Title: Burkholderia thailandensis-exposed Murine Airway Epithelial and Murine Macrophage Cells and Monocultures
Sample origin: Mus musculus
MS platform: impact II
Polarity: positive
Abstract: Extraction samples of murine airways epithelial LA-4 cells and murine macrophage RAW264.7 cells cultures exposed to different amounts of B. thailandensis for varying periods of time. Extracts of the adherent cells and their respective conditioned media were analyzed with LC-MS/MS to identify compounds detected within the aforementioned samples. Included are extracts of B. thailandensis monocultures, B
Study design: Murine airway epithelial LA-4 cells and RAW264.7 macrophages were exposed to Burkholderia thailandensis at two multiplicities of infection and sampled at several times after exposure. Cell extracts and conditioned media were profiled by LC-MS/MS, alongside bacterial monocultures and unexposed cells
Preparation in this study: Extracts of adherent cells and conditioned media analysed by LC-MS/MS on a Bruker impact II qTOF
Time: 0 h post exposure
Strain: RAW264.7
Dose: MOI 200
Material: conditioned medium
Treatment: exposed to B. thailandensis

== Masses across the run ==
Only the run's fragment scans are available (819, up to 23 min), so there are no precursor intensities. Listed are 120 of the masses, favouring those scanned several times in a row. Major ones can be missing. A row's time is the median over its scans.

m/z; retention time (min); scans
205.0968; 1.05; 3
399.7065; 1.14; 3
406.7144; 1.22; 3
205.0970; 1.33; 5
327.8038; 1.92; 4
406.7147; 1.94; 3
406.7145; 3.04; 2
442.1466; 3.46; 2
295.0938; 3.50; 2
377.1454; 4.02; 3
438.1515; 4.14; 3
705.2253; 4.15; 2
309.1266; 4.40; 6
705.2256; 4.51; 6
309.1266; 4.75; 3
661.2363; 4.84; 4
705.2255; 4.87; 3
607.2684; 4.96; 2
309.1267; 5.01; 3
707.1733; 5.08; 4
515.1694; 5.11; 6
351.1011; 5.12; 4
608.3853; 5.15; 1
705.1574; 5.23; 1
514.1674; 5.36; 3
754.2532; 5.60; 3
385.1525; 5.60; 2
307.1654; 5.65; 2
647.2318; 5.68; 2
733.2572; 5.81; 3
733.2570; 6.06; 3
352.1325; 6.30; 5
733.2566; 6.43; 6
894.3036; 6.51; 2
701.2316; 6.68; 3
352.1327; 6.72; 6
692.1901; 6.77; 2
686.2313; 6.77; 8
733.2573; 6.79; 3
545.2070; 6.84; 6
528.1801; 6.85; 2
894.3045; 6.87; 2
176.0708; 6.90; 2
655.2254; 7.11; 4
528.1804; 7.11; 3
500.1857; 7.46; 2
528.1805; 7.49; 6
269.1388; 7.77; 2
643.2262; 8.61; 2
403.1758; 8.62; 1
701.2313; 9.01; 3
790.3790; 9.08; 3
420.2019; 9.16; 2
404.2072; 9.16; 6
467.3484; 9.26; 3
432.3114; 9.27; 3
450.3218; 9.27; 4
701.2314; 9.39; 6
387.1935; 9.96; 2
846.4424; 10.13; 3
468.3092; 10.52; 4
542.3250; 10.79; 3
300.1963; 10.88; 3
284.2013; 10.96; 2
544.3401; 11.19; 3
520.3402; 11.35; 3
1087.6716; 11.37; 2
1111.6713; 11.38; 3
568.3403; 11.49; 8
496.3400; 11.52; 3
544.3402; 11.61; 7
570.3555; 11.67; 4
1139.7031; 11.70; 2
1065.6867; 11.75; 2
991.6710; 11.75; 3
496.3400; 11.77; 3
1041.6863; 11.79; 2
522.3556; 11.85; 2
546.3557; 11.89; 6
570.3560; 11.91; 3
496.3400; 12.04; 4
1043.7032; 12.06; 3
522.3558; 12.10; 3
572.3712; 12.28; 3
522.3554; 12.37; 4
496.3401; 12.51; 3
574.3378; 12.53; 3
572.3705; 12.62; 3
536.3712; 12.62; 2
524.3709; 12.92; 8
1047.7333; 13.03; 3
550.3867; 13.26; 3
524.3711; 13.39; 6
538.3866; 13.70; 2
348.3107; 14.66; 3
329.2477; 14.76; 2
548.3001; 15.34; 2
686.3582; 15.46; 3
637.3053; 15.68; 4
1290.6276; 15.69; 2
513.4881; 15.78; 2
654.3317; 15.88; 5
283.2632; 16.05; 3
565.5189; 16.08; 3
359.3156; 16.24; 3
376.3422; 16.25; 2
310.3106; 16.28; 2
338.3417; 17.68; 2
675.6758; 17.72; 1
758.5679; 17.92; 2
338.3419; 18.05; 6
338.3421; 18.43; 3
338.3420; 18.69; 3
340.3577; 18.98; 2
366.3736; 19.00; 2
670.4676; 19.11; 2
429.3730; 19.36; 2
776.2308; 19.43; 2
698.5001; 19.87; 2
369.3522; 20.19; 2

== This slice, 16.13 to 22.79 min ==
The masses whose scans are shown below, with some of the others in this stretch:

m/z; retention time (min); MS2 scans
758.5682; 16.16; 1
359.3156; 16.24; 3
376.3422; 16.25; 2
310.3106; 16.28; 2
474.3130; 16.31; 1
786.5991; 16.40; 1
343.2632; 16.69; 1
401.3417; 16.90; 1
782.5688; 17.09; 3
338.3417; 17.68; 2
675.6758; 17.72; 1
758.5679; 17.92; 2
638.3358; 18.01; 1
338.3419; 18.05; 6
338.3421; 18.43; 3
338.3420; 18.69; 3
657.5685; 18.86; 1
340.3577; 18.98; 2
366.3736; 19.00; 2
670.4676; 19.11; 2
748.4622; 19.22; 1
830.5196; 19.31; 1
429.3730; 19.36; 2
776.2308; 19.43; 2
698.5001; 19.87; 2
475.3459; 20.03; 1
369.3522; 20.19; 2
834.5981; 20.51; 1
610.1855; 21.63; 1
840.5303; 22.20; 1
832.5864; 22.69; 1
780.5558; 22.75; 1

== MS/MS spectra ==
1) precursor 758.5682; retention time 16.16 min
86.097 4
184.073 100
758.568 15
Likely the lipid PC 34:2 (C42H80NO8P, [M+H]+).
Peaks: m/z 758.568 precursor; m/z 184.073 C5H15NO4P+

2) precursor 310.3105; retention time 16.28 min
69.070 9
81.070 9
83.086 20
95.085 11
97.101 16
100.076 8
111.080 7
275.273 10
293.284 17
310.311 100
Ion C20H40NO+, likely [M+H]+ of C20H39NO; structure open.
Peaks: m/z 310.311 precursor; m/z 293.284 C20H37O+ (loss of NH3); m/z 275.273 C20H35+ (loss of H2O + NH3); m/z 111.080 C7H11O+ (loss of C13H29N); m/z 100.076 C5H10NO+; m/z 97.101 C7H13+; m/z 95.085 C7H11+; m/z 83.086 C6H11+; m/z 81.070 C6H9+; m/z 69.070 C5H9+

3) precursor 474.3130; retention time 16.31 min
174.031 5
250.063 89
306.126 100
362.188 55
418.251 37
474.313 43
Ion formula probably C28H45NO3P+. Class: Benzene and substituted derivatives.
Ranked candidates for C28H44NO3P [M+H]+: 0.18 CC(C)(C)c1ccc(OP(N)(=O)Oc2ccc(C(C)(C)C)cc2C(C)(C)C)c(C(C)(C)C)c1 (in silico); 0.82 none of these
Peaks: m/z 474.313 precursor; m/z 418.251 C24H37NO3P+ (loss of C4H8); m/z 362.188 C20H29NO3P+ (loss of C8H16); m/z 306.126 C16H21NO3P+ (loss of C12H24); m/z 250.063 C12H13NO3P+; m/z 174.031 C6H9NO3P+

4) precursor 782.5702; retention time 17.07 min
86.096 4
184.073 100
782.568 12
[M+H]+ of PC 36:4, C44H80NO8P.
Peaks: m/z 782.568 precursor; m/z 184.073 C5H15NO4P+

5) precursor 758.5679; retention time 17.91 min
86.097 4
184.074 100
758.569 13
Likely the lipid PC 34:2 (C42H80NO8P, [M+H]+).
Peaks: m/z 758.569 precursor; m/z 184.074 C5H15NO4P+

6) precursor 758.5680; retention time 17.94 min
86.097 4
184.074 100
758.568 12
Likely the lipid PC 34:2 (C42H80NO8P, [M+H]+).
Peaks: m/z 758.568 precursor; m/z 184.074 C5H15NO4P+; m/z 86.097 C5H12N+

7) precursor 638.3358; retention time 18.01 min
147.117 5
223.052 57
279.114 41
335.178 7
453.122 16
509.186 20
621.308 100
Ion formula probably C33H54NO7P2+.
Ranked candidates for C33H50O7P2 [M+NH4]+: 0.45 CC(C)(C)c1ccc(OP2OCC3(CO2)COP(=O)(Oc2ccc(C(C)(C)C)cc2C(C)(C)C)OC3)c(C(C)(C)C)c1; 0.55 none of these
Peaks: m/z 621.308 C33H51O7P2+ (loss of NH3); m/z 509.186 C25H35O7P2+ (loss of C8H19N); m/z 453.122 C21H27O7P2+ (loss of C12H27N); m/z 335.178 C19H28O3P+; m/z 279.114 C15H20O3P+; m/z 223.052 C11H12O3P+; m/z 147.117 C11H15+

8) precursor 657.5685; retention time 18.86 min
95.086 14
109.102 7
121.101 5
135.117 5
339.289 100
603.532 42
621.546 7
Ion formula probably C39H77O7+.
Peaks: m/z 621.546 C39H73O5+ (loss of 2 H2O); m/z 339.289 C21H39O3+; m/z 135.117 C10H15+; m/z 121.101 C9H13+; m/z 109.102 C8H13+; m/z 95.086 C7H11+

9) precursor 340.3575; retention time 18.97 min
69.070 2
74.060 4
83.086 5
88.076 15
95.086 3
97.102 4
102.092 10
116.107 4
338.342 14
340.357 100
Tentatively Docosanamide, CCCCCCCCCCCCCCCCCCCCCC(N)=O or a related isomer (C22H45NO, [M+H]+). Class: Fatty Acyls.
Peaks: m/z 340.357 precursor; m/z 116.107 C6H14NO+; m/z 102.092 C5H12NO+; m/z 97.102 C7H13+; m/z 95.086 C7H11+; m/z 88.076 C4H10NO+; m/z 83.086 C6H11+; m/z 74.060 C3H8NO+; m/z 69.070 C5H9+

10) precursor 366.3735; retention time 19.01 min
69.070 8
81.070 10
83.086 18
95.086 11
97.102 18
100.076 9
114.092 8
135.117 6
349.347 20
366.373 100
Ion C24H48NO+, likely [M+H]+ of C24H47NO; structure open.
Peaks: m/z 366.373 precursor; m/z 349.347 C24H45O+ (loss of NH3); m/z 135.117 C10H15+; m/z 114.092 C6H12NO+; m/z 100.076 C5H10NO+; m/z 97.102 C7H13+; m/z 95.086 C7H11+; m/z 83.086 C6H11+; m/z 81.070 C6H9+; m/z 69.070 C5H9+

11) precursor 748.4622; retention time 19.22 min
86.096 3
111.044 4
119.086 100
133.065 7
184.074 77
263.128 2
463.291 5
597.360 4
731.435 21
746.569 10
Mass differences fit NH3 to 731.435. Tentative formulas, best first: C41H66NO11+ 0.63; C39H67NNaO11+ 0.18. Assuming C41H66NO11+: assigned product ions: 731.435 C41H63O11+, 463.291 C23H43O9+, 133.065 C9H9O+, 119.086 C9H11+. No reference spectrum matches.

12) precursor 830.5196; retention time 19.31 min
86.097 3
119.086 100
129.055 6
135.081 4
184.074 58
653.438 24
Fragments with one fitting formula: 129.055 C6H9O3+, 119.086 C9H11+. No confident formula. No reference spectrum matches.

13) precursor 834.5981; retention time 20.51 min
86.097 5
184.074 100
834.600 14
[M+H]+ of PC 40:6, C48H84NO8P.
Peaks: m/z 834.600 precursor; m/z 184.074 C5H15NO4P+; m/z 86.097 C5H12N+

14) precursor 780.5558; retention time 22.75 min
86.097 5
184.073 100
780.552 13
Ion C44H79NO8P+, likely [M+H]+ of C44H78NO8P; structure open. Class: Glycerophospholipids.
Peaks: m/z 780.552 precursor; m/z 184.073 C5H15NO4P+; m/z 86.097 C5H12N+

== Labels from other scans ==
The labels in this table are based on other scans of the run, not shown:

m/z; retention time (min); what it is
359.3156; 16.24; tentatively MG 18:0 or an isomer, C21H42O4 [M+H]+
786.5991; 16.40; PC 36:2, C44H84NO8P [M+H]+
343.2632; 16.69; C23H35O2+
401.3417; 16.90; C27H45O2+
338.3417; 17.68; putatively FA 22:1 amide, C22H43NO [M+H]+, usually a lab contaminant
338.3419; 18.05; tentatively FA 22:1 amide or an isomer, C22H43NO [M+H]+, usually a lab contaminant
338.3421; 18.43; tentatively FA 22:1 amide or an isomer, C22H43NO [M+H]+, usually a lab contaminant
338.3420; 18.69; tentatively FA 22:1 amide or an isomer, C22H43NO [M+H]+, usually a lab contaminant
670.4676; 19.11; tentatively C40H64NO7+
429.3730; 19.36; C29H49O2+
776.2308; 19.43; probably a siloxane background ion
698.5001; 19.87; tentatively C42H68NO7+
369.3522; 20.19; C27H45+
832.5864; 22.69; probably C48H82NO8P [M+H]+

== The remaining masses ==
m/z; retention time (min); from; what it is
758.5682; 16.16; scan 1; likely PC 34:2, C42H80NO8P [M+H]+
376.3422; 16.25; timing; probably [M+NH4]+ of the molecule that gives 359.3156 (tentatively MG 18:0 or an isomer)
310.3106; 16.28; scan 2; probably C20H39NO [M+H]+
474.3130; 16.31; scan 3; tentatively C28H45NO3P+
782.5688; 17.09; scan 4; PC 36:4, C44H80NO8P [M+H]+
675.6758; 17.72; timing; probably [2M+H]+ of the molecule that gives 338.3417 (putatively FA 22:1 amide), usually a lab contaminant
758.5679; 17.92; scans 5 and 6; likely PC 34:2, C42H80NO8P [M+H]+
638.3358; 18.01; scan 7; tentatively C33H54NO7P2+
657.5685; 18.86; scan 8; tentatively C39H77O7+
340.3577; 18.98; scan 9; tentatively Docosanamide or an isomer, C22H45NO [M+H]+, usually a lab contaminant
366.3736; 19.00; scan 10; probably C24H47NO [M+H]+
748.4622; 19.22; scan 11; unknown
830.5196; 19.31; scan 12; unknown
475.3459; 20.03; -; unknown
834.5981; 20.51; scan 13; PC 40:6, C48H84NO8P [M+H]+
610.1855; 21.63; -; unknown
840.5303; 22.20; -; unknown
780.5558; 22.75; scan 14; probably C44H78NO8P [M+H]+

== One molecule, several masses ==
- At 16.24 min, 2 masses probably come from one molecule, tentatively MG 18:0 or an isomer (C21H42O4): 359.3156 [M+H]+ and 376.3422 [M+NH4]+.
- At 17.68 min, 2 masses probably come from one molecule, putatively FA 22:1 amide (C22H43NO), usually a lab contaminant: 338.3417 [M+H]+ and 675.6758 [2M+H]+.